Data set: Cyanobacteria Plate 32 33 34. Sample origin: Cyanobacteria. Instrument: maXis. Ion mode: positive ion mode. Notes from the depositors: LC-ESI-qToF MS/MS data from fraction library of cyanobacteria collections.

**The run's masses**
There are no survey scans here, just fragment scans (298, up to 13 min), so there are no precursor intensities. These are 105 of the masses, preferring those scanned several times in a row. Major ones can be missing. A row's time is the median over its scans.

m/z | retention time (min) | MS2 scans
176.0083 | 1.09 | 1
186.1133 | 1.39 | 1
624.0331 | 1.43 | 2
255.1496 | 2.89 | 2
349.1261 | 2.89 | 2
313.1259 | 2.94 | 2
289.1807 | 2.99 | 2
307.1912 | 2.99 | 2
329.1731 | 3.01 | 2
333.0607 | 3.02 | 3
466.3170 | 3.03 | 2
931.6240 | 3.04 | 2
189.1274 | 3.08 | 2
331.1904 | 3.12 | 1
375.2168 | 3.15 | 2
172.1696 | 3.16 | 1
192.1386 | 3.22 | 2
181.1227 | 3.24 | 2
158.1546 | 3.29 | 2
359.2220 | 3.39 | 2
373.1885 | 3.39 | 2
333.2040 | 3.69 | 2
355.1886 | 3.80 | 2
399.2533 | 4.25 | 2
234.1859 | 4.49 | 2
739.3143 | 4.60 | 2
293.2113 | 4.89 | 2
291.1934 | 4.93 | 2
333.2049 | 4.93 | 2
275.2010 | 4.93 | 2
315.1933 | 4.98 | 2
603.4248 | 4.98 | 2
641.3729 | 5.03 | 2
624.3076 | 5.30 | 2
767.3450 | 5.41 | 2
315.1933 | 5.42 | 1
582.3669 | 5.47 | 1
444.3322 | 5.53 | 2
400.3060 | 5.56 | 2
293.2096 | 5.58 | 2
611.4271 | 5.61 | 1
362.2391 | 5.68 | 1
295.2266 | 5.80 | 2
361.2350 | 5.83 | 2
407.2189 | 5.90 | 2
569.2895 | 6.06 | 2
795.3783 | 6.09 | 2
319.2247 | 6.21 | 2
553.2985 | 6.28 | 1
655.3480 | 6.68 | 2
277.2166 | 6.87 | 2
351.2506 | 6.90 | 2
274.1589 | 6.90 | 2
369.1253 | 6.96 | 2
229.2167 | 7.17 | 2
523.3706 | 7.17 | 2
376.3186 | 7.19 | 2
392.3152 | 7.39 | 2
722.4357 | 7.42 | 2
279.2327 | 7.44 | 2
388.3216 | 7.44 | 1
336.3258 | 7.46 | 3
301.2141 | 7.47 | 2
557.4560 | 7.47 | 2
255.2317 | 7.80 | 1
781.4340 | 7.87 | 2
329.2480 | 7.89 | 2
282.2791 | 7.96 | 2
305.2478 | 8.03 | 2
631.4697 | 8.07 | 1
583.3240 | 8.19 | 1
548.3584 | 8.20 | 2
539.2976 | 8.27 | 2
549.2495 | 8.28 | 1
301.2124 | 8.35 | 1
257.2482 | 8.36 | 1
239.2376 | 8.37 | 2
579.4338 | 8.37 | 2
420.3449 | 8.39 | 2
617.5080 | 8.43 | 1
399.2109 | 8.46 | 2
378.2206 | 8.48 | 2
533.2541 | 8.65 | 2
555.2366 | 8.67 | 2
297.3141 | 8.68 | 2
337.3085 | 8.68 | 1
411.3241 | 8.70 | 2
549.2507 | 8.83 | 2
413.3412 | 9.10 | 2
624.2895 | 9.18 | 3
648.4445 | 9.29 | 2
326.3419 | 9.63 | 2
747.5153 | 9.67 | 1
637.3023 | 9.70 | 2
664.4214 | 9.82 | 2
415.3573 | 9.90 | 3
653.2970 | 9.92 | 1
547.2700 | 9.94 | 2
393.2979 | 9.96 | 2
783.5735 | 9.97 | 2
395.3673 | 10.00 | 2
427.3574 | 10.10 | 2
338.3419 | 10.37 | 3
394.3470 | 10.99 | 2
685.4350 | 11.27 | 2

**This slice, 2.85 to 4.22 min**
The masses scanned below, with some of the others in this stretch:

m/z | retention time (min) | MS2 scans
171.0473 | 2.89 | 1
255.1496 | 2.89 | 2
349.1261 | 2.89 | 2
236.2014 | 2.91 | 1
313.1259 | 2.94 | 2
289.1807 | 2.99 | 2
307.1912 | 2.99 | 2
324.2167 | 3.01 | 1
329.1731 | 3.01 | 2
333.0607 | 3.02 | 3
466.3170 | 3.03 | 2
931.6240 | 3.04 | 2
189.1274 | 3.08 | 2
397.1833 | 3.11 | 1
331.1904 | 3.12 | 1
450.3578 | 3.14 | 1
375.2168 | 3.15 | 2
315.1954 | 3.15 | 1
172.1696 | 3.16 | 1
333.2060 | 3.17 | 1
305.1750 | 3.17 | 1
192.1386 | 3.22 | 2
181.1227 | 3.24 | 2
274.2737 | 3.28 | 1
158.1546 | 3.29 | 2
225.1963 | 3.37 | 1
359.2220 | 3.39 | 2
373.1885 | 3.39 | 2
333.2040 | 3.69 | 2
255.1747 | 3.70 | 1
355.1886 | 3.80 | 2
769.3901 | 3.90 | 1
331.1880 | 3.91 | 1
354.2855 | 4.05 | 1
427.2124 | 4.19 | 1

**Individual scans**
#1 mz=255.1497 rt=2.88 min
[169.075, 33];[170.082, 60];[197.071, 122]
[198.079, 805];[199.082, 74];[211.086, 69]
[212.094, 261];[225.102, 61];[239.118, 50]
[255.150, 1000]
Likely formula C16H18N2O ([M+H]+, ion C16H19N2O+).
Ranked candidates for C16H18N2O [M+H]+: 7-methoxy-1-(2-methylpropyl)-9H-pyrido[3,4-b]indole, COc1ccc2c(c1)[nH]c1c(CC(C)C)nccc12 (0.07); COc1cccc2c1[nH]c1c(CC(C)C)nccc12 (in silico) (0.07); none of these (0.86)
Peak assignments: 255.150 precursor; 239.118 C15H15N2O+ (loss of CH4); 225.102 C14H13N2O+ (loss of C2H6); 212.094 C13H12N2O+•; 211.086 C13H11N2O+ (loss of C3H8); 198.079 C12H10N2O+•; 197.071 C12H9N2O+ (loss of C4H10); 169.075 C11H9N2+ (loss of C5H10O)

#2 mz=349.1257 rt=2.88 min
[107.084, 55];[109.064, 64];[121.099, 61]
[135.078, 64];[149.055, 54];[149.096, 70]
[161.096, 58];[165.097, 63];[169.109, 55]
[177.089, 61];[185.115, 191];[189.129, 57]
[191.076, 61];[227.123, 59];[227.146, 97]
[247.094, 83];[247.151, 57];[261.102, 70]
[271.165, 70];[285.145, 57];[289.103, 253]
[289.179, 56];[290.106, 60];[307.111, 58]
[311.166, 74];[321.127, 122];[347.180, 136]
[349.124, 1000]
Ion formula probably C16H22NaO7+.

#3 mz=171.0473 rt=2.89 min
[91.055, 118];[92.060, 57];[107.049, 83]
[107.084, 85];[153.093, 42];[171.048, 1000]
Ion formula probably C8H11O2S+. This spectrum alone may not be enough to confirm it.

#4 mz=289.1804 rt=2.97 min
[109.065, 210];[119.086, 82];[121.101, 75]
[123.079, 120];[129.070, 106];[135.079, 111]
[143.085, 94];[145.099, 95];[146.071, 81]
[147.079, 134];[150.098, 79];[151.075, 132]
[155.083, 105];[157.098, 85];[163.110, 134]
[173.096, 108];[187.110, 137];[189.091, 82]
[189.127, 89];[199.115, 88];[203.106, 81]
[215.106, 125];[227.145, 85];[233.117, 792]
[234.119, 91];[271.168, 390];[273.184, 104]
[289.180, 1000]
Composition C18H25O3+; not identified further.
Peak assignments: 289.180 precursor; 271.168 C18H23O2+ (loss of H2O); 233.117 C14H17O3+ (loss of C4H8); 215.106 C14H15O2+ (loss of C4H10O); 203.106 C13H15O2+ (loss of C5H10O); 189.127 C13H17O+; 189.091 C12H13O2+; 173.096 C12H13O+; 151.075 C9H11O2+; 143.085 C11H11+; 129.070 C10H9+; 123.079 C8H11O+; 121.101 C9H13+; 119.086 C9H11+; 109.065 C7H9O+

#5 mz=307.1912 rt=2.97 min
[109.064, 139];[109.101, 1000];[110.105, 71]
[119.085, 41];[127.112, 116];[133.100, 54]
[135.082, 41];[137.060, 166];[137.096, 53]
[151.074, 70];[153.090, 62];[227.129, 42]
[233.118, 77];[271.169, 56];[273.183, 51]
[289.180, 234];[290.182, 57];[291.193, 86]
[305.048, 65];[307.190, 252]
Composition C18H27O4+; not identified further.
Peak assignments: 307.190 precursor; 289.180 C18H25O3+ (loss of H2O); 271.169 C18H23O2+ (loss of 2 H2O); 233.118 C14H17O3+ (loss of C4H10O); 153.090 C9H13O2+; 151.074 C9H11O2+; 137.096 C9H13O+; 137.060 C8H9O2+; 133.100 C10H13+; 127.112 C8H15O+; 119.085 C9H11+; 109.101 C8H13+; 109.064 C7H9O+

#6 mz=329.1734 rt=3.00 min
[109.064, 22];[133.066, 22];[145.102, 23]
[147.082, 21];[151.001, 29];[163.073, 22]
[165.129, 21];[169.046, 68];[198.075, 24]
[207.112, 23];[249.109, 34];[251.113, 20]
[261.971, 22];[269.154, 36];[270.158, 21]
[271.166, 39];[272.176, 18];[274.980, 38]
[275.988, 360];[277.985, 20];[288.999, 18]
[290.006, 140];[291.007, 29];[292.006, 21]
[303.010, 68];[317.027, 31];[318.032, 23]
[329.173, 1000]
Ion formula probably C18H26NaO4+. This scan alone may not settle the call.

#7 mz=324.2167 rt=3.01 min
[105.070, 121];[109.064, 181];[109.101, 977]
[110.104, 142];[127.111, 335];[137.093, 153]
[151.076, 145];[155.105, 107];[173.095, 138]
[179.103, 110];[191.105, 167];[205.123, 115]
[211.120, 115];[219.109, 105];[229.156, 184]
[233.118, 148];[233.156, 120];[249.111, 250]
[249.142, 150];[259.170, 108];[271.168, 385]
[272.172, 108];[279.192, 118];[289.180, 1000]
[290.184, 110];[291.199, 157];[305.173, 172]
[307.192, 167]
Composition C18H30NO4+; not identified further.
Peak assignments: 307.192 C18H27O4+ (loss of NH3); 289.180 C18H25O3+ (loss of H2O + NH3); 271.168 C18H23O2+ (loss of 2 H2O + NH3); 259.170 C17H23O2+; 211.120 C11H17NO3+•; 205.123 C13H17O2+; 173.095 C12H13O+; 151.076 C9H11O2+; 127.111 C8H15O+; 109.101 C8H13+; 109.064 C7H9O+; 105.070 C8H9+

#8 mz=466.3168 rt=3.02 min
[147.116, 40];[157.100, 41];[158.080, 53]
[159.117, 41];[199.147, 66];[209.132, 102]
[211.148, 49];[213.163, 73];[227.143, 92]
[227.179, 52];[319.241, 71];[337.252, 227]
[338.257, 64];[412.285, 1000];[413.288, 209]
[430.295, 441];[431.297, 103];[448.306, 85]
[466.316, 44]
Putatively glycocholic acid (C26H43NO6, [M+H]+): CC(CCC(=O)NCC(=O)O)C1CCC2C3C(O)CC4CC(O)CCC4(C)C3CC(O)C12C.
Peak assignments: 466.316 precursor; 448.306 C26H42NO5+ (loss of H2O); 430.295 C26H40NO4+ (loss of 2 H2O); 412.285 C26H38NO3+ (loss of 3 H2O); 337.252 C24H33O+; 319.241 C24H31+; 227.179 C17H23+; 227.143 C16H19O+; 213.163 C16H21+; 211.148 C16H19+; 209.132 C16H17+; 199.147 C15H19+; 159.117 C12H15+; 158.080 C7H12NO3+ (*C(C)CCC(=O)NCC(=O)O); 157.100 C12H13+

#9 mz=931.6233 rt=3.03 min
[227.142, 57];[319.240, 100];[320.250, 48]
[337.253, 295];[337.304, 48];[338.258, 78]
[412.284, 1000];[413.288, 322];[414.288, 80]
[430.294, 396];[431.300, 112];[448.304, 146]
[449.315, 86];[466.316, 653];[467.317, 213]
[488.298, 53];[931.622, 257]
Comes out with scan 8, and the two masses fit one molecule, C26H43NO6, as [M+H]+ there and [2M+H]+ here. That would make the ion C52H87N2O12+.
Peak assignments: 931.622 precursor; 488.298 C28H42NO6+; 466.316 C26H44NO6+; 449.315 C29H41N2O2+; 448.304 C26H42NO5+; 430.294 C26H40NO4+; 412.284 C26H38NO3+; 337.253 C24H33O+; 319.240 C24H31+; 227.142 C16H19O+

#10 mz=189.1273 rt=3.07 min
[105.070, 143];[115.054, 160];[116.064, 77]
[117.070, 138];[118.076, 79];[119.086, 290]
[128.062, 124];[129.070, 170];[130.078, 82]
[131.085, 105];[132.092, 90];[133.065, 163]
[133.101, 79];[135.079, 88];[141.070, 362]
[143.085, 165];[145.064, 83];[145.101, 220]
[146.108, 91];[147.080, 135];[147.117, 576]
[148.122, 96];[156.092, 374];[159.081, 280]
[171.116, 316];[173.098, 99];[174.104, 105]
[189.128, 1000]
Composition C13H17O+; not identified further.
Peak assignments: 189.128 precursor; 174.104 C12H14O+•; 171.116 C13H15+ (loss of H2O); 159.081 C11H11O+ (loss of C2H6); 147.117 C11H15+ (loss of C2H2O); 147.080 C10H11O+ (loss of C3H6); 146.108 C11H14+•; 145.101 C11H13+ (loss of C2H4O); 145.064 C10H9O+ (loss of C3H8); 143.085 C11H11+ (loss of C2H6O); 141.070 C11H9+; 133.101 C10H13+ (loss of C3H4O); 133.065 C9H9O+ (loss of C4H8); 131.085 C10H11+ (loss of C3H6O); 130.078 C10H10+•; 129.070 C10H9+ (loss of C3H8O); 128.062 C10H8+•; 119.086 C9H11+ (loss of C4H6O); 117.070 C9H9+ (loss of C4H8O); 115.054 C9H7+ (loss of C4H10O); 105.070 C8H9+ (loss of C5H8O)

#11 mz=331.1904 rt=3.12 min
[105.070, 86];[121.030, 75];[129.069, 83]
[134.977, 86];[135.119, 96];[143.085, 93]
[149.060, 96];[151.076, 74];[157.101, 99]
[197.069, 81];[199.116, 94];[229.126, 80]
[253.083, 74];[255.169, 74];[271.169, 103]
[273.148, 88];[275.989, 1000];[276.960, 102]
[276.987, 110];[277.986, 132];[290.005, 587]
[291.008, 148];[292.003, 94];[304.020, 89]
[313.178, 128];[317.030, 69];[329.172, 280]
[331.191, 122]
Composition C20H27O4+; not identified further. Much of the strong signal is not assigned to this ion.

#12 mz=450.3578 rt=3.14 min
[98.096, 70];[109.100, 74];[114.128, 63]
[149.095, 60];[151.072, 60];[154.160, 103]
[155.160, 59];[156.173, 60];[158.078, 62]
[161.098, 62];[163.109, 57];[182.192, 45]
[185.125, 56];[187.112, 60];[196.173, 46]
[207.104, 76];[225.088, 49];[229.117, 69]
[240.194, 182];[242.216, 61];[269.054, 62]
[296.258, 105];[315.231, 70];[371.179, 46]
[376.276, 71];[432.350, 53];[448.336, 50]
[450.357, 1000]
Ion formula probably C27H48NO4+.

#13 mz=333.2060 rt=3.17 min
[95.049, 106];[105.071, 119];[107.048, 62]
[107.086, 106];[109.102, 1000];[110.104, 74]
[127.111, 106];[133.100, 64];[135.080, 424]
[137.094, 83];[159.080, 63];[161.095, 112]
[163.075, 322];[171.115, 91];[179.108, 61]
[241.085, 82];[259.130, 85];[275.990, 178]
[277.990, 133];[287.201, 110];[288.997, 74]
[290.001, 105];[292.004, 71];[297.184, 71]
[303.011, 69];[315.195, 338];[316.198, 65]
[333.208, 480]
Composition C20H29O4+; not identified further.
Peak assignments: 333.208 precursor; 315.195 C20H27O3+ (loss of H2O); 297.184 C20H25O2+ (loss of 2 H2O); 287.201 C19H27O2+ (loss of CH2O2); 163.075 C10H11O2+; 161.095 C11H13O+; 159.080 C11H11O+; 135.080 C9H11O+; 133.100 C10H13+; 127.111 C8H15O+; 109.102 C8H13+; 107.086 C8H11+; 107.048 C7H7O+; 95.049 C6H7O+

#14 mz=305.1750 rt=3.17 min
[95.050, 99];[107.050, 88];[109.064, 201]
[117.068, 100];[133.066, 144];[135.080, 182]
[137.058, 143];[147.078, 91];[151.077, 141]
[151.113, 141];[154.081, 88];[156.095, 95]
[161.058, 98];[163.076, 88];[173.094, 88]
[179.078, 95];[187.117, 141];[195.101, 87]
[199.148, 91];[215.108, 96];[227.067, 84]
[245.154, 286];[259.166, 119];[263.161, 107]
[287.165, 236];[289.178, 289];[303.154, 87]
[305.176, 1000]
Composition C18H25O4+; not identified further. This scan alone may not settle the call.

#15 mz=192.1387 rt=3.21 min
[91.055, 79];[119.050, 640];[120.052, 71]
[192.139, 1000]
Composition C12H18NO+; not identified further. This scan alone may not settle the call.
Peak assignments: 119.050 C8H7O+ (loss of C4H11N); 91.055 C7H7+

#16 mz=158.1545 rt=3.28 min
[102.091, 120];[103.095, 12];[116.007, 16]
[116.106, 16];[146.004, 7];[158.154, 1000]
Likely formula C9H19NO ([M+H]+, ion C9H20NO+).
Ranked candidates for C9H19NO [M+H]+: N-(2-methylpropyl)pentanamide, CCCCC(=O)NCC(C)C (0.06); N,N-dibutylformamide, CCCCN(C=O)CCCC (0.03); 3-methyl-N-(2-methylpropyl)butanamide, CC(C)CNC(=O)CC(C)C (0.03); none of these (0.88)
Peak assignments: 158.154 precursor; 116.106 C6H14NO+ (loss of C3H6); 102.091 C5H12NO+ (loss of C4H8)

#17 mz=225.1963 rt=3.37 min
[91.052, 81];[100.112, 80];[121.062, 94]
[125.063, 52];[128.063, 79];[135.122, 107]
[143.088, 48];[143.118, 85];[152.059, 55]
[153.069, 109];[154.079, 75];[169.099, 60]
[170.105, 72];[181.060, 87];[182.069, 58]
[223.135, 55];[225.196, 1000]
Ion formula probably C13H25N2O+.

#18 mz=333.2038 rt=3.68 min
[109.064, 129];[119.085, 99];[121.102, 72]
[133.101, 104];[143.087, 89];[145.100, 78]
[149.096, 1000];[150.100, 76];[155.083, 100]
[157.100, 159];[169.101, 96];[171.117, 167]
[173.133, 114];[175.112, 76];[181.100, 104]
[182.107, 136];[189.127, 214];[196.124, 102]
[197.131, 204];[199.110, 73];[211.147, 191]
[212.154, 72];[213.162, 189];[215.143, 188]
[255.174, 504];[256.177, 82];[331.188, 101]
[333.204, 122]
Composition C20H29O4+; not identified further.
Peak assignments: 333.204 precursor; 255.174 C18H23O+ (loss of C2H6O3); 215.143 C15H19O+; 211.147 C16H19+; 199.110 C14H15O+; 196.124 C15H16+•; 189.127 C13H17O+; 181.100 C14H13+; 175.112 C12H15O+; 173.133 C13H17+; 171.117 C13H15+; 169.101 C13H13+; 157.100 C12H13+; 149.096 C10H13O+; 133.101 C10H13+; 121.102 C9H13+; 119.085 C9H11+; 109.064 C7H9O+

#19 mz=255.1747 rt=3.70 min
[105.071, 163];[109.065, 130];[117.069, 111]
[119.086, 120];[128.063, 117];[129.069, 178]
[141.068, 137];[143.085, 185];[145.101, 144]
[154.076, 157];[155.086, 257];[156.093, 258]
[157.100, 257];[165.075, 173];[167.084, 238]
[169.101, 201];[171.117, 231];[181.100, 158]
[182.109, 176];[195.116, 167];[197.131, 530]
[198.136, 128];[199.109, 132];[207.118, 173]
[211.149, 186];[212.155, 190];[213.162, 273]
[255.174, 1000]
Composition C18H23O+; not identified further.
Peak assignments: 255.174 precursor; 213.162 C16H21+ (loss of C2H2O); 212.155 C16H20+•; 211.149 C16H19+ (loss of C2H4O); 207.118 C16H15+; 197.131 C15H17+ (loss of C3H6O); 195.116 C15H15+ (loss of C3H8O); 182.109 C14H14+•; 171.117 C13H15+ (loss of C5H8O); 169.101 C13H13+ (loss of C5H10O); 167.084 C13H11+ (loss of C5H12O); 157.100 C12H13+ (loss of C6H10O); 156.093 C12H12+•; 155.086 C12H11+; 145.101 C11H13+; 143.085 C11H11+; 129.069 C10H9+; 128.063 C10H8+•; 119.086 C9H11+; 117.069 C9H9+; 109.065 C7H9O+; 105.071 C8H9+

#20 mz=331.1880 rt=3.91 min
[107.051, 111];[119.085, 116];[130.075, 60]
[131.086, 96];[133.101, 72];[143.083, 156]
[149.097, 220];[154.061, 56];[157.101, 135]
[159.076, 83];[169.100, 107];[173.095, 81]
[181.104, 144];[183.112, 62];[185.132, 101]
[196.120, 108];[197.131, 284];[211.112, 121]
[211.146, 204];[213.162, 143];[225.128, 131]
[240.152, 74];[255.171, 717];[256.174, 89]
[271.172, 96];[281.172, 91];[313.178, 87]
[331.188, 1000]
Ion formula probably C18H28NaO4+.
Peak assignments: 331.188 precursor; 313.178 C18H26NaO3+ (loss of H2O); 281.172 C14H26NaO4+ (loss of C4H2); 255.171 C16H24NaO+ (loss of C2H4O3); 225.128 C16H17O+; 211.112 C15H15O+; 185.132 C14H17+; 173.095 C12H13O+; 157.101 C12H13+; 149.097 C10H13O+; 133.101 C10H13+; 131.086 C10H11+; 119.085 C9H11+

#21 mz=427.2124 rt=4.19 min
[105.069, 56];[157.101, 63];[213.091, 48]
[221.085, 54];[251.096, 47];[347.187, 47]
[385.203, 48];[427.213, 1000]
Ion formula probably C25H31O6+. This scan alone may not settle the call.
Peak assignments: 427.213 precursor; 385.203 C23H29O5+ (loss of C2H2O); 347.187 C20H27O5+ (loss of C5H4O); 213.091 C14H13O2+; 157.101 C12H13+; 105.069 C8H9+

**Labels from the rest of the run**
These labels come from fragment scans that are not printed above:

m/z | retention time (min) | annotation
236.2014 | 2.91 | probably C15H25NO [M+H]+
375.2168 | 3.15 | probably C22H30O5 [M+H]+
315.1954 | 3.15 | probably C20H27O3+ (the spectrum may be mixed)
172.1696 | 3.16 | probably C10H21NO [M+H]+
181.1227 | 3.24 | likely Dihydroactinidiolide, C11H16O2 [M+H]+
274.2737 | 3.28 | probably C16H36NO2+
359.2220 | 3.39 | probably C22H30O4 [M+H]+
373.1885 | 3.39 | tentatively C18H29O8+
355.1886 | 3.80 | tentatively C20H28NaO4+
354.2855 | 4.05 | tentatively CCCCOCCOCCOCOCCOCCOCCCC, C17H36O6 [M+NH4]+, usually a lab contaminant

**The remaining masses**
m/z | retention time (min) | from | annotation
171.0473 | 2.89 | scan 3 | tentatively C8H11O2S+
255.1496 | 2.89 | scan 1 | probably C16H18N2O [M+H]+
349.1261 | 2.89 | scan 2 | tentatively C16H22NaO7+
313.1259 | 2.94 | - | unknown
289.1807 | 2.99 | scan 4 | C18H25O3+
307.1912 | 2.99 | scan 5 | C18H27O4+
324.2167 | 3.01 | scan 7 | C18H30NO4+
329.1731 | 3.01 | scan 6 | tentatively C18H26NaO4+
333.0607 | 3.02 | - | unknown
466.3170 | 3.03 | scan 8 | putatively glycocholic acid, C26H43NO6 [M+H]+
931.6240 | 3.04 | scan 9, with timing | probably [2M+H]+ of the molecule that gives 466.3170 (putatively glycocholic acid)
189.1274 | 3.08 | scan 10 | C13H17O+
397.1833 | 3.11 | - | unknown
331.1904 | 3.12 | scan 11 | probably C20H27O4+ (the spectrum may be mixed)
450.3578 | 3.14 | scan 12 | tentatively C27H48NO4+
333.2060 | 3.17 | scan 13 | C20H29O4+
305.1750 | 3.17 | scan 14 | probably C18H25O4+
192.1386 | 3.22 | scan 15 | probably C12H18NO+
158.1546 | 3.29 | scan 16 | probably C9H19NO [M+H]+
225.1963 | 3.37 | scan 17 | tentatively C13H25N2O+
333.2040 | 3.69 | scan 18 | C20H29O4+
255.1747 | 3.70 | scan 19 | C18H23O+
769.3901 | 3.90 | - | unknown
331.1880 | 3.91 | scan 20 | tentatively C18H28NaO4+
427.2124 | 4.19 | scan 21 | tentatively C25H31O6+

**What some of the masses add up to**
- At 3.03 min, 2 masses probably come from one molecule, putatively glycocholic acid (C26H43NO6): 466.3170 [M+H]+ and 931.6240 [2M+H]+.